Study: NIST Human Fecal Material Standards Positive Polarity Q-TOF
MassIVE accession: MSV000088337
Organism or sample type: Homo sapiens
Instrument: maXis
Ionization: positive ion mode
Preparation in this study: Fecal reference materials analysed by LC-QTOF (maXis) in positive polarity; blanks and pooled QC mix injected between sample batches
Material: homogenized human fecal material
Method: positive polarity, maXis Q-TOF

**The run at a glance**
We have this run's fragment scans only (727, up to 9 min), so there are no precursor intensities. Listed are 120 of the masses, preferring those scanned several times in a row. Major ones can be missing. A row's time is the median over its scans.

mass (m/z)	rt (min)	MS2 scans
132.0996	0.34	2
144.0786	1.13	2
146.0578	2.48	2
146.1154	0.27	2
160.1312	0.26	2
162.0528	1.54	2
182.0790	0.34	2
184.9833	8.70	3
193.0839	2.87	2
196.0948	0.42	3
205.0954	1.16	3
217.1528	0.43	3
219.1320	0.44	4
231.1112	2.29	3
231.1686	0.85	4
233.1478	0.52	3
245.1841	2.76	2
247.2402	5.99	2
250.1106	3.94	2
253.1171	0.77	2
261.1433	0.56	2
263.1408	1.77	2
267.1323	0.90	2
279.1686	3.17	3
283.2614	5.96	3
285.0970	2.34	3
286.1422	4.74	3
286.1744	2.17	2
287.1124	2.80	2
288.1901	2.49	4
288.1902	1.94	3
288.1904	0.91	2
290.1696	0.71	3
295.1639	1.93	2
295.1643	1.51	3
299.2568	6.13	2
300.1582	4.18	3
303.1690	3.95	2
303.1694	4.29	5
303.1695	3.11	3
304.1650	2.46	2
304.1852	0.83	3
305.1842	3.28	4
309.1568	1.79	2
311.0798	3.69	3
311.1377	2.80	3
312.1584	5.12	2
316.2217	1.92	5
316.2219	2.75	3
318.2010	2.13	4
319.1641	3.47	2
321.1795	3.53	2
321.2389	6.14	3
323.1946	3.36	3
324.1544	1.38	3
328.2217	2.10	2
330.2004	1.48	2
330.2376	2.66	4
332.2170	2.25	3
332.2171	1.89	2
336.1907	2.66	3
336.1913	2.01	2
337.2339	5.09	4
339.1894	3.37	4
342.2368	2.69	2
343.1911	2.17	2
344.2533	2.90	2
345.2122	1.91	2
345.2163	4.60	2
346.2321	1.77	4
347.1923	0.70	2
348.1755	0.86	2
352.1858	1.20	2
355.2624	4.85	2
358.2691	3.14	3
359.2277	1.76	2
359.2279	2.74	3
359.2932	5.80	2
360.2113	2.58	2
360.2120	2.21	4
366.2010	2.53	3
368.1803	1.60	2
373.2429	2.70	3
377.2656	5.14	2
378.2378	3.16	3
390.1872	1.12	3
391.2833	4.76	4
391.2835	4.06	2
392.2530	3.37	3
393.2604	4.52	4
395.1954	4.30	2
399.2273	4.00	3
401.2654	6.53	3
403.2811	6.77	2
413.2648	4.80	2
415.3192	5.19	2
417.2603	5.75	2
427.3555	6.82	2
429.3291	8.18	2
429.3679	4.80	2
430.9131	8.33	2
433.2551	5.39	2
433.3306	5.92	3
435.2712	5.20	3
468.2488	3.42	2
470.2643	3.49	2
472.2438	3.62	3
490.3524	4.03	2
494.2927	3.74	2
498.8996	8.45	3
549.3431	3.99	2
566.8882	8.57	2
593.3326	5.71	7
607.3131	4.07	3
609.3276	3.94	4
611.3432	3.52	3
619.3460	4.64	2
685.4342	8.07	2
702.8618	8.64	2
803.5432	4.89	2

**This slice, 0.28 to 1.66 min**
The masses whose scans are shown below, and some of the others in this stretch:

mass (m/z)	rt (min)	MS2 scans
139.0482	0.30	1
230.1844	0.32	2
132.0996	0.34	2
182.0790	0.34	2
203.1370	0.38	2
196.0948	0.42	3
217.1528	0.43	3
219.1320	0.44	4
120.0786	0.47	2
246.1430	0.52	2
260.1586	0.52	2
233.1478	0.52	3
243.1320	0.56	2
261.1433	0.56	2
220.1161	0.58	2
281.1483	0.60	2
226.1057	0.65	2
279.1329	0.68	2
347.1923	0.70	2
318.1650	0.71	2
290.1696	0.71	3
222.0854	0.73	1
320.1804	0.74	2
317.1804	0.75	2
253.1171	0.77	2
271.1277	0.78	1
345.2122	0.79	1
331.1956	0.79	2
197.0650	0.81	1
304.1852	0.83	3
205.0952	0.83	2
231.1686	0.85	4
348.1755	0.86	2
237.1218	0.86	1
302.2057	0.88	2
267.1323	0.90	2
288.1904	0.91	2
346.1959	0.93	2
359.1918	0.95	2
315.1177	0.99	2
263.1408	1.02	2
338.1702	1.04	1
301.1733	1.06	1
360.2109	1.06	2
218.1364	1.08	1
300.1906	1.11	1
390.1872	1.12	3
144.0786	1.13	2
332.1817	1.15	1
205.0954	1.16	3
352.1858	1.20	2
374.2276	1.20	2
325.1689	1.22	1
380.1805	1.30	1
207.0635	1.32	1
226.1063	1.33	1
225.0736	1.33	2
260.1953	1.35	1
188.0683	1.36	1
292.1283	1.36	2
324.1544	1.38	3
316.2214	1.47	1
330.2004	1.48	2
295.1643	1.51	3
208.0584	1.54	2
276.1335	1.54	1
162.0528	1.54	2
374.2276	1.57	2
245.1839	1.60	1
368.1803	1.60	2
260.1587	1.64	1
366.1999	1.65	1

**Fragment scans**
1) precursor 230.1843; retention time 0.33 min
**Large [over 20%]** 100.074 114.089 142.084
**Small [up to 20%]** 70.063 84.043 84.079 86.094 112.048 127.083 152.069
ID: Tentative composition C11H24N3O2+. A better scan would help confirm this. (p = 0.75).
Peak assignments:
- 142.084 = C7H12NO2+
- 114.089 = C6H12NO+
- 112.048 = C4H6N3O+
- 100.074 = C5H10NO+
- 86.094 = C5H12N+
- 84.079 = C5H10N+
- 84.043 = C4H6NO+
- 70.063 = C4H8N+

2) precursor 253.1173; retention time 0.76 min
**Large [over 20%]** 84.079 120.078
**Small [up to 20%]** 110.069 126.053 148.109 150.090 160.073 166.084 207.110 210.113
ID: C12H17N2O4+; most likely C12H16N2O4 as [M+H]+. No structure assigned. (p = 0.81).
Peak assignments:
- 207.110 = C11H15N2O2+
- 166.084 = C9H12NO2+
- 160.073 = C10H10NO+
- 150.090 = C9H12NO+
- 126.053 = C6H8NO2+
- 84.079 = C5H10N+

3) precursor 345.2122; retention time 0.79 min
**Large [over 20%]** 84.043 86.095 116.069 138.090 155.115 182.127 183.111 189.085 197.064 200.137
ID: [M+H]+ of C15H28N4O5; a weak lead is Gln-Val-Val, CC(C)C(NC(=O)C(NC(=O)C(N)CCC(N)=O)C(C)C)C(=O)O or something close to it. (p = 0.51).
Chance of each structure for C15H28N4O5 [M+H]+:
- Gln-Val-Val, CC(C)C(NC(=O)C(NC(=O)C(N)CCC(N)=O)C(C)C)C(=O)O, p=0.39
- none of these, p=0.61
Peak assignments:
- 200.137 = C9H18N3O2+
- 189.085 = C7H13N2O4+
- 183.111 = C9H15N2O2+
- 182.127 = C9H16N3O+
- 155.115 = C8H15N2O+
- 138.090 = C8H12NO+
- 116.069 = C5H10NO2+
- 86.095 = C5H12N+
- 84.043 = C4H6NO+

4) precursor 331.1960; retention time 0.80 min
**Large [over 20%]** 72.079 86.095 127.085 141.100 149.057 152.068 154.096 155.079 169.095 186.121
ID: C14H27N4O5+; most likely C14H26N4O5 as [M+H]+. No structure assigned. (p = 0.95).
Peak assignments:
- 186.121 = C8H16N3O2+
- 169.095 = C8H13N2O2+
- 155.079 = C7H11N2O2+
- 154.096 = C7H12N3O+
- 152.068 = C8H10NO2+
- 141.100 = C7H13N2O+
- 127.085 = C6H11N2O+
- 86.095 = C5H12N+
- 72.079 = C4H10N+

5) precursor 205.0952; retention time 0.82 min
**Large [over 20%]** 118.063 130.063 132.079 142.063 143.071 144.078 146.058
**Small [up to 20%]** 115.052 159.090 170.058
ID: Tryptophan, C11H12N2O2, [M+H]+, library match (level 2). SMILES NC(Cc1c[nH]c2ccccc12)C(=O)O Stereochemistry is not determined. Compound class: Organoheterocyclic compounds / Indoles and derivatives.
Peak assignments:
- 170.058 = C11H8NO+
- 159.090 = C10H11N2+ tryptophan immonium
- 146.058 = C9H8NO+
- 144.078 = C10H10N+
- 142.063 = C10H8N+
- 132.079 = C9H10N+ from *Cc1c[nH]c2ccccc12
- 130.063 = C9H8N+ indolylmethyl (quinolinium)
- 118.063 = C8H8N+ from *c1c[nH]c2ccccc12

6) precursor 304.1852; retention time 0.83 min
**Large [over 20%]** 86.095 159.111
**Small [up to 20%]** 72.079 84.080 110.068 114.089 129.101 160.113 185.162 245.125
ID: C13H26N3O5+; most likely C13H25N3O5 as [M+H]+. No structure assigned. (p = 0.94).
Peak assignments:
- 185.162 = C10H21N2O+
- 159.111 = C7H15N2O2+
- 129.101 = C6H13N2O+
- 114.089 = C6H12NO+
- 86.095 = C5H12N+
- 84.080 = C5H10N+
- 72.079 = C4H10N+

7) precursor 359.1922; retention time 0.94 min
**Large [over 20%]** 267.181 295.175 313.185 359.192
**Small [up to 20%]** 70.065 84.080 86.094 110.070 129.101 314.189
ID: Losses from the precursor: CH2O2 to 313.185, CH2O2 + H2O to 295.175. By mass alone: 84.080 C5H10N+, 70.065 C4H8N+. Often a marker: 84.080 (lysine or pipecolate immonium); isomers are possible.

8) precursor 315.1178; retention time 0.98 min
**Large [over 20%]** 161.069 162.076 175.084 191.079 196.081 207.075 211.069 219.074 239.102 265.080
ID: C13H19N2O7+; most likely C13H18N2O7 as [M+H]+. No structure assigned. (p = 0.94). Class: Carboxylic acids and derivatives.
Peak assignments:
- 265.080 = C12H13N2O5+
- 239.102 = C11H15N2O4+
- 219.074 = C11H11N2O3+
- 211.069 = C9H11N2O4+
- 207.075 = C10H11N2O3+
- 191.079 = C10H11N2O2+
- 175.084 = C10H11N2O+
- 161.069 = C9H9N2O+

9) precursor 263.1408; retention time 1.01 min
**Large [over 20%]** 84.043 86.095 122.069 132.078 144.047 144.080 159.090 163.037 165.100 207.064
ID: By mass alone: 86.095 C5H12N+, 84.043 C4H6NO+. Often a marker: 86.095 (leucine or isoleucine immonium), 84.043 (glutamate or glutamine fragment); isomers are possible.

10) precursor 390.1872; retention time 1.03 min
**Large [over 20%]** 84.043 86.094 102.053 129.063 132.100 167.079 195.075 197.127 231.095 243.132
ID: [M+H]+ of C16H27N3O8; a weak lead is Glu-Glu-Ile, CCC(C)C(NC(=O)C(CCC(=O)O)NC(=O)C(N)CCC(=O)O)C(=O)O or something close to it. (p = 0.51).
Peak assignments:
- 243.132 = C11H19N2O4+
- 231.095 = C9H15N2O5+
- 197.127 = C10H17N2O2+
- 195.075 = C9H11N2O3+
- 167.079 = C8H11N2O2+
- 132.100 = C6H14NO2+
- 129.063 = C5H9N2O2+
- 102.053 = C4H8NO2+
- 84.043 = C4H6NO+

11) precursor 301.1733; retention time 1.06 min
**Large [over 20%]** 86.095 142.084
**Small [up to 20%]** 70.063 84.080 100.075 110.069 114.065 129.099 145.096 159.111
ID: Tentative composition C14H25N2O5+. This spectrum alone may not be enough to confirm it. (p = 0.65).
Peak assignments:
- 159.111 = C7H15N2O2+
- 145.096 = C6H13N2O2+
- 142.084 = C7H12NO2+
- 100.075 = C5H10NO+
- 86.095 = C5H12N+
- 84.080 = C5H10N+
- 70.063 = C4H8N+

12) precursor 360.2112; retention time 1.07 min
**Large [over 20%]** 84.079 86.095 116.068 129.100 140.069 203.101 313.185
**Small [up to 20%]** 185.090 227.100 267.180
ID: C16H30N3O6+; most likely C16H29N3O6 as [M+H]+. No structure assigned. (p = 0.73).
Peak assignments:
- 227.100 = C10H15N2O4+
- 203.101 = C8H15N2O4+
- 185.090 = C8H13N2O3+
- 140.069 = C7H10NO2+
- 129.100 = C6H13N2O+
- 116.068 = C5H10NO2+
- 86.095 = C5H12N+
- 84.079 = C5H10N+

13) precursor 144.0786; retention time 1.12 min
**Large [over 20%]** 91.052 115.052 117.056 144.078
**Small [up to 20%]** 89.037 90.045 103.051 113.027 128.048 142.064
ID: By mass alone: 142.064 C10H8N+, 128.048 C9H6N+.

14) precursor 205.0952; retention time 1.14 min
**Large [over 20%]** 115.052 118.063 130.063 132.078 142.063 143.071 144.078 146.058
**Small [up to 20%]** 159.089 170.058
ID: [M+H]+, C11H12N2O2, NC(Cc1c[nH]c2ccccc12)C(=O)O, Tryptophan [level 2]. Belongs to Organoheterocyclic compounds / Indoles and derivatives.
Peak assignments:
- 170.058 = C11H8NO+
- 159.089 = C10H11N2+ tryptophan immonium
- 146.058 = C9H8NO+
- 144.078 = C10H10N+
- 142.063 = C10H8N+
- 132.078 = C9H10N+ from *Cc1c[nH]c2ccccc12
- 130.063 = C9H8N+ indolylmethyl (quinolinium)
- 118.063 = C8H8N+ from *c1c[nH]c2ccccc12
- 115.052 = C9H7+

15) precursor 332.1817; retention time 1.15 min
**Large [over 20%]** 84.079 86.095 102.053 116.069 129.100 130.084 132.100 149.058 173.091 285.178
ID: C14H26N3O6+; most likely C14H25N3O6 as [M+H]+. No structure assigned. A better scan would help confirm this. (p = 0.90).
Peak assignments:
- 173.091 = C7H13N2O3+
- 149.058 = C9H9O2+
- 132.100 = C6H14NO2+
- 130.084 = C6H12NO2+
- 129.100 = C6H13N2O+
- 116.069 = C5H10NO2+
- 102.053 = C4H8NO2+
- 86.095 = C5H12N+
- 84.079 = C5H10N+

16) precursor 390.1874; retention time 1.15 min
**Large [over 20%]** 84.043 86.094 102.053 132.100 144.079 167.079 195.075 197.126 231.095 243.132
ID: [M+H]+ of C16H27N3O8; a weak lead is Glu-Glu-Ile, CCC(C)C(NC(=O)C(CCC(=O)O)NC(=O)C(N)CCC(=O)O)C(=O)O or something close to it. (p = 0.51).
Peak assignments:
- 243.132 = C11H19N2O4+
- 231.095 = C9H15N2O5+
- 197.126 = C10H17N2O2+
- 195.075 = C9H11N2O3+
- 167.079 = C8H11N2O2+
- 144.079 = C10H10N+
- 132.100 = C6H14NO2+
- 102.053 = C4H8NO2+
- 86.094 = C5H12N+
- 84.043 = C4H6NO+

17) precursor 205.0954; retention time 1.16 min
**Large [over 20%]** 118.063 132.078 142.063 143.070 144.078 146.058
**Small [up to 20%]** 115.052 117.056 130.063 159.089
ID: Level 2: Tryptophan | C11H12N2O2 | [M+H]+ | c1(CC(N)C(=O)O)c[nH]c2ccccc12. Class: Organoheterocyclic compounds > Indoles and derivatives.
Peak assignments:
- 159.089 = C10H11N2+ tryptophan immonium
- 146.058 = C9H8NO+
- 144.078 = C10H10N+
- 142.063 = C10H8N+
- 130.063 = C9H8N+ indolylmethyl (quinolinium)
- 118.063 = C8H8N+ from *c1c[nH]c2ccccc12

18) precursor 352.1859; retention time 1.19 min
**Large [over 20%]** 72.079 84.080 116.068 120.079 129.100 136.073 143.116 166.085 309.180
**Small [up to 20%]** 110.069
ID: C17H26N3O5+; most likely C17H25N3O5 as [M+H]+. No structure assigned. (p = 0.91).
Peak assignments:
- 309.180 = C16H25N2O4+
- 166.085 = C9H12NO2+
- 143.116 = C7H15N2O+
- 129.100 = C6H13N2O+
- 84.080 = C5H10N+
- 72.079 = C4H10N+

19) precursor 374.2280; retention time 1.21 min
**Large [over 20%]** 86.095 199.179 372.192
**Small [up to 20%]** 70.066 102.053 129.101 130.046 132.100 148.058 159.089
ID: C17H32N3O6+; most likely C17H31N3O6 as [M+H]+. No structure assigned. (p = 0.82).
Chance of each structure for C17H31N3O6 [M+H]+:
- Leu-Leu-Glu, CC(C)CC(N)C(=O)NC(CC(C)C)C(=O)NC(CCC(=O)O)C(=O)O, p=0.22
- Ile-Ile-Glu, CCC(C)C(N)C(=O)NC(C(=O)NC(CCC(=O)O)C(=O)O)C(C)CC, p=0.09
- Ile-Glu-Ile, CCC(C)C(N)C(=O)NC(CCC(=O)O)C(=O)NC(C(=O)O)C(C)CC, p=0.06
- Ile-Leu-Glu, CCC(C)C(N)C(=O)NC(CC(C)C)C(=O)NC(CCC(=O)O)C(=O)O, p=0.06
- Leu-Ile-Glu, CCC(C)C(NC(=O)C(N)CC(C)C)C(=O)NC(CCC(=O)O)C(=O)O, p=0.05
- none of these, p=0.52
Peak assignments:
- 199.179 = C11H23N2O+
- 159.089 = C10H11N2+
- 148.058 = C5H10NO4+
- 132.100 = C6H14NO2+
- 129.101 = C6H13N2O+
- 102.053 = C4H8NO2+
- 86.095 = C5H12N+
- 70.066 = C4H8N+

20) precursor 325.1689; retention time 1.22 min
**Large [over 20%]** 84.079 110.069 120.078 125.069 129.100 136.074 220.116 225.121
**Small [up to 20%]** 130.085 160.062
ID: By mass alone: 84.079 C5H10N+. Often a marker: 84.079 (lysine or pipecolate immonium); isomers are possible.

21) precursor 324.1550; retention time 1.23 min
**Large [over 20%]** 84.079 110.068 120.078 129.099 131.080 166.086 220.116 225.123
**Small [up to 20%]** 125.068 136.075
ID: [M+H]+ of C15H21N3O5; a weak lead is Ser-Ala-Phe, CC(NC(=O)C(N)CO)C(=O)NC(Cc1ccccc1)C(=O)O or something close to it. A better scan would help confirm this. (p = 0.52).
Chance of each structure for C15H21N3O5 [M+H]+:
- Ser-Ala-Phe, CC(NC(=O)C(N)CO)C(=O)NC(Cc1ccccc1)C(=O)O, p=0.11
- Ala-Ser-Phe, CC(N)C(=O)NC(CO)C(=O)NC(Cc1ccccc1)C(=O)O, p=0.05
- none of these, p=0.84
Peak assignments:
- 220.116 = C9H18NO5+
- 166.086 = C9H12NO2+
- 136.075 = C8H10NO+
- 131.080 = C5H11N2O2+
- 125.068 = C6H9N2O+
- 84.079 = C5H10N+

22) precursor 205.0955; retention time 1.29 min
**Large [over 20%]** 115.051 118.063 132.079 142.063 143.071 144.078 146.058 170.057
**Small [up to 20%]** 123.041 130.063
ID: C11H12N2O2, seen as [M+H]+. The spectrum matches Tryptophan, NC(Cc1c[nH]c2ccccc12)C(=O)O (MSI level 2). Isomers are not excluded. (Organoheterocyclic compounds / Indoles and derivatives).
Peak assignments:
- 146.058 = C9H8NO+
- 144.078 = C10H10N+
- 142.063 = C10H8N+
- 132.079 = C9H10N+ from *Cc1c[nH]c2ccccc12
- 130.063 = C9H8N+ indolylmethyl (quinolinium)
- 118.063 = C8H8N+ from *c1c[nH]c2ccccc12

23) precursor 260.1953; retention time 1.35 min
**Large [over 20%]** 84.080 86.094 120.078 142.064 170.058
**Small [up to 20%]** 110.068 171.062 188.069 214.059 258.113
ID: By mass alone: 86.094 C5H12N+, 84.080 C5H10N+. Often a marker: 86.094 (leucine or isoleucine immonium), 84.080 (lysine or pipecolate immonium); isomers are possible.

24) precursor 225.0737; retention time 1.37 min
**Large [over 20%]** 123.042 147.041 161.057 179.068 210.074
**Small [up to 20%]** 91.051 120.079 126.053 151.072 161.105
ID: Losses from the precursor: CH2O2 to 179.068, CH2O2 + H2O to 161.057, C2H2O3 to 151.072.

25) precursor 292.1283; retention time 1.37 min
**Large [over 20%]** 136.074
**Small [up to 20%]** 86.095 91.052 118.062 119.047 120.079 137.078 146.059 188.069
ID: The ion is C14H18N3O4+. (p = 0.93). Class: Carboxylic acids and derivatives.
Peak assignments:
- 188.069 = C11H10NO2+
- 146.059 = C9H8NO+
- 136.074 = C8H10NO+
- 119.047 = C8H7O+
- 91.052 = C7H7+
- 86.095 = C5H12N+

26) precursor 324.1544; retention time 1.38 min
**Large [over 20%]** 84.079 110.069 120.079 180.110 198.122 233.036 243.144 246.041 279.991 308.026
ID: C15H22N3O5+; most likely C15H21N3O5 as [M+H]+. No structure assigned. A better scan would help confirm this. (p = 0.75).
Chance of each structure for C15H21N3O5 [M+H]+:
- Ser-Ala-Phe, CC(NC(=O)C(N)CO)C(=O)NC(Cc1ccccc1)C(=O)O, p=0.18
- Ala-Ser-Phe, CC(N)C(=O)NC(CO)C(=O)NC(Cc1ccccc1)C(=O)O, p=0.12
- Ser-Phe-Ala, CC(NC(=O)C(Cc1ccccc1)NC(=O)C(N)CO)C(=O)O, p=0.05
- none of these, p=0.65
Peak assignments:
- 198.122 = C9H16N3O2+
- 180.110 = C9H14N3O+
- 110.069 = C5H8N3+
- 84.079 = C5H10N+

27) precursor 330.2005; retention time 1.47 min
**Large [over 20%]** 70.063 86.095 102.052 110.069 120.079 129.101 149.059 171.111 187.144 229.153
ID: C15H28N3O5+; most likely C15H27N3O5 as [M+H]+. No structure assigned. (p = 0.98).
Peak assignments:
- 229.153 = C11H21N2O3+
- 171.111 = C8H15N2O2+
- 149.059 = C9H9O2+
- 129.101 = C6H13N2O+
- 110.069 = C5H8N3+
- 86.095 = C5H12N+
- 70.063 = C4H8N+

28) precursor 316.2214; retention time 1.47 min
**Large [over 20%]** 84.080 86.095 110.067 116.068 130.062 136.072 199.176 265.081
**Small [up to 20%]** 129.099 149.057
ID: Tentative composition C15H30N3O4+. This spectrum alone may not be enough to confirm it. (p = 0.52).
Peak assignments:
- 130.062 = C9H8N+
- 129.099 = C6H13N2O+
- 116.068 = C5H10NO2+
- 86.095 = C5H12N+
- 84.080 = C5H10N+

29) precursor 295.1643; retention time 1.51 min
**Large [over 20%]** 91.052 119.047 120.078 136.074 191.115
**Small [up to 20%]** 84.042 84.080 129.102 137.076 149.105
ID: [M+H]+ of C15H22N2O4; probably H-Tyr-Leu-OH, CC(C)CC(NC(=O)C(N)Cc1ccc(O)cc1)C(=O)O or a near isomer. (p = 0.78). Class: Carboxylic acids and derivatives.
Peak assignments:
- 191.115 = C11H15N2O+
- 149.105 = C9H13N2+
- 136.074 = C8H10NO+
- 129.102 = C6H13N2O+
- 119.047 = C8H7O+
- 91.052 = C7H7+
- 84.080 = C5H10N+
- 84.042 = C4H6NO+

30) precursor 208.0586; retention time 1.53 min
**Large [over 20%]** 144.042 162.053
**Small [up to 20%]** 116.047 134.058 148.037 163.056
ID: C10H10NO4+; most likely C10H9NO4 as [M+H]+. No structure assigned. (p = 1.00). Class: Indoles and derivatives.
Chance of each structure for C10H9NO4 [M+H]+:
- 2-(7-hydroxy-2-oxo-1,3-dihydroindol-3-yl)acetic acid, O=C(O)CC1C(=O)Nc2c(O)cccc21, p=0.14
- 2-(6-hydroxy-2-oxo-1,3-dihydroindol-3-yl)acetic acid, O=C(O)CC1C(=O)Nc2cc(O)ccc21, p=0.05
- 2-(5-hydroxy-2-oxo-1,3-dihydroindol-3-yl)acetic acid, O=C(O)CC1C(=O)Nc2ccc(O)cc21 (in silico), p=0.03
- none of these, p=0.78
Peak assignments:
- 162.053 = C9H8NO2+
- 148.037 = C8H6NO2+
- 144.042 = C9H6NO+
- 134.058 = C8H8NO+
- 116.047 = C8H6N+

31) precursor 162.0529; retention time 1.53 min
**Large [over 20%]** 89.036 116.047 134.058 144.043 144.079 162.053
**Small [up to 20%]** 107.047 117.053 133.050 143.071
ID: The ion is C9H8NO2+. (p = 1.00). Class: Quinolines and derivatives. Possibly formed in the source.
Peak assignments:
- 162.053 = precursor
- 144.043 = C9H6NO+
- 134.058 = C8H8NO+
- 116.047 = C8H6N+
- 107.047 = C7H7O+

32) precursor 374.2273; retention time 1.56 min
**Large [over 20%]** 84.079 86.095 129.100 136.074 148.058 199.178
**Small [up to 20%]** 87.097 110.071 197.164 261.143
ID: C17H32N3O6+; most likely C17H31N3O6 as [M+H]+. No structure assigned. (p = 0.95).
Chance of each structure for C17H31N3O6 [M+H]+:
- Leu-Leu-Glu, CC(C)CC(N)C(=O)NC(CC(C)C)C(=O)NC(CCC(=O)O)C(=O)O, p=0.09
- Ile-Ile-Glu, CCC(C)C(N)C(=O)NC(C(=O)NC(CCC(=O)O)C(=O)O)C(C)CC, p=0.05
- none of these, p=0.86
Peak assignments:
- 261.143 = C11H21N2O5+
- 199.178 = C11H23N2O+
- 197.164 = C11H21N2O+
- 148.058 = C5H10NO4+
- 136.074 = C8H10NO+
- 129.100 = C6H13N2O+
- 110.071 = C5H8N3+
- 86.095 = C5H12N+
- 84.079 = C5H10N+

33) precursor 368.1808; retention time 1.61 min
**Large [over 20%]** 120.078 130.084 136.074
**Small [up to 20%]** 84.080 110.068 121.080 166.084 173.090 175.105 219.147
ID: C17H26N3O6+; most likely C17H25N3O6 as [M+H]+. No structure assigned. (p = 0.96).
Chance of each structure for C17H25N3O6 [M+H]+:
- Thr-Thr-Phe, CC(O)C(N)C(=O)NC(C(=O)NC(Cc1ccccc1)C(=O)O)C(C)O, p=0.07
- Thr-Phe-Thr, CC(O)C(N)C(=O)NC(Cc1ccccc1)C(=O)NC(C(=O)O)C(C)O, p=0.05
- none of these, p=0.88
Peak assignments:
- 219.147 = C13H19N2O+
- 175.105 = C7H15N2O3+
- 173.090 = C7H13N2O3+
- 166.084 = C9H12NO2+
- 136.074 = C8H10NO+
- 130.084 = C6H12NO2+
- 84.080 = C5H10N+

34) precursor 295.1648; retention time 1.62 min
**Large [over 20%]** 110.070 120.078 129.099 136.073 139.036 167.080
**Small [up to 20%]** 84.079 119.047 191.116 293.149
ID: [M+H]+ of C15H22N2O4; a weak lead is H-Tyr-Ile-OH, CCC(C)C(NC(=O)C(N)Cc1ccc(O)cc1)C(=O)O or something close to it. (p = 0.58). Class: Carboxylic acids and derivatives.
Peak assignments:
- 191.116 = C11H15N2O+
- 167.080 = C8H11N2O2+
- 139.036 = C7H7O3+
- 136.073 = C8H10NO+
- 119.047 = C8H7O+
- 84.079 = C5H10N+

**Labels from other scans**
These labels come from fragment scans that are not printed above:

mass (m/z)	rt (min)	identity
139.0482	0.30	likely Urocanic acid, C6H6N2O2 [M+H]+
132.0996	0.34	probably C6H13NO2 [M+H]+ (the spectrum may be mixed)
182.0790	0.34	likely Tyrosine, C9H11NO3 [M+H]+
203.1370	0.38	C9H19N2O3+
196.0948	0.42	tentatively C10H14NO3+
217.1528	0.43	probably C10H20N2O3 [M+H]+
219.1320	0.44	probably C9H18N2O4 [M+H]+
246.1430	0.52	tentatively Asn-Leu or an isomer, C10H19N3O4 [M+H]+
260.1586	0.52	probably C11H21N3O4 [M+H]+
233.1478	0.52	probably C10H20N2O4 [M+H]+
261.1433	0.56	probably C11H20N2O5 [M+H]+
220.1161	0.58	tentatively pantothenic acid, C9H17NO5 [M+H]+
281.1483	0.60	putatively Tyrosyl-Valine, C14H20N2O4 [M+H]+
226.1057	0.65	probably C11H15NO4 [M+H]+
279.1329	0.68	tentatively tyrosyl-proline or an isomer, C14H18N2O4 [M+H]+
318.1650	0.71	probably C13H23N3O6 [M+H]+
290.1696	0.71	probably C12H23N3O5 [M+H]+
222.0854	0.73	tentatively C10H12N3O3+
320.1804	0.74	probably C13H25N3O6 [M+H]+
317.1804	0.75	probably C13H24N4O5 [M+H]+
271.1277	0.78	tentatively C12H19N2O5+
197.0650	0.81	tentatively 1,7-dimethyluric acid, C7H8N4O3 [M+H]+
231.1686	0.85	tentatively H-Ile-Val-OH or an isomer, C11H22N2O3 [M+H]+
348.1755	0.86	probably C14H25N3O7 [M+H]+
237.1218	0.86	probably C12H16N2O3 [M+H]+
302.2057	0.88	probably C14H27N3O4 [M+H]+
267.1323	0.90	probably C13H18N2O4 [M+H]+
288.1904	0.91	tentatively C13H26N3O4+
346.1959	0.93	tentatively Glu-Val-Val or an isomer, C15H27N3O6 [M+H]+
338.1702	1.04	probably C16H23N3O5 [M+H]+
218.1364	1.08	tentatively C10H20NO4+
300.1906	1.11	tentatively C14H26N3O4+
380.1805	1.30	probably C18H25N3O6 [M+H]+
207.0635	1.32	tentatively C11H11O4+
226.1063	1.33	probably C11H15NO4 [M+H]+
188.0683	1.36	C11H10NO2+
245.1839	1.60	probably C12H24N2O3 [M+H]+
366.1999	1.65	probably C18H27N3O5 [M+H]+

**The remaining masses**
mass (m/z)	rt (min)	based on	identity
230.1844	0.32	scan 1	tentatively C11H24N3O2+
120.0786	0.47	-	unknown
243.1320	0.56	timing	probably [M+H-NH3]+ of the molecule that gives 260.1586 (C11H21N3O4)
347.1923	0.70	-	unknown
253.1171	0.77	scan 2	probably C12H16N2O4 [M+H]+
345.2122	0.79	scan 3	tentatively Gln-Val-Val or an isomer, C15H28N4O5 [M+H]+
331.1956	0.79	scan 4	probably C14H26N4O5 [M+H]+
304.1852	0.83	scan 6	probably C13H25N3O5 [M+H]+
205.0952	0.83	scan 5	putatively Tryptophan, C11H12N2O2 [M+H]+
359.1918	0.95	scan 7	unknown
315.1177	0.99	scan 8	probably C13H18N2O7 [M+H]+
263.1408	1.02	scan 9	unknown
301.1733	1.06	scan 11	tentatively C14H25N2O5+
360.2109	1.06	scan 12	probably C16H29N3O6 [M+H]+
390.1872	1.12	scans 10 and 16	tentatively Glu-Glu-Ile or an isomer, C16H27N3O8 [M+H]+
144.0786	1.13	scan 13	unknown
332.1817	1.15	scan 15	probably C14H25N3O6 [M+H]+
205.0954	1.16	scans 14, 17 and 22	putatively Tryptophan, C11H12N2O2 [M+H]+
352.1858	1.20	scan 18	probably C17H25N3O5 [M+H]+
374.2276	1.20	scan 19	probably C17H31N3O6 [M+H]+
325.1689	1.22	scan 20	unknown
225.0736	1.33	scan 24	unknown
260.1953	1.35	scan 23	unknown
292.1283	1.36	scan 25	C14H18N3O4+
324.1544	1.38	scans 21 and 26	tentatively Ser-Ala-Phe or an isomer, C15H21N3O5 [M+H]+
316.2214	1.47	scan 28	tentatively C15H30N3O4+
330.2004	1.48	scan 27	probably C15H27N3O5 [M+H]+
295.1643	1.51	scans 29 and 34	likely H-Tyr-Leu-OH or an isomer, C15H22N2O4 [M+H]+
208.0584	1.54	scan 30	probably C10H9NO4 [M+H]+
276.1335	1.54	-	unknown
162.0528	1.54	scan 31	C9H8NO2+
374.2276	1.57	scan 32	probably C17H31N3O6 [M+H]+
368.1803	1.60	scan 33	probably C17H25N3O6 [M+H]+
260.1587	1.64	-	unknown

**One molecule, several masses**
- At 0.52 min, 2 masses probably come from one molecule, C11H21N3O4: 260.1586 [M+H]+ and 243.1320 [M+H-NH3]+.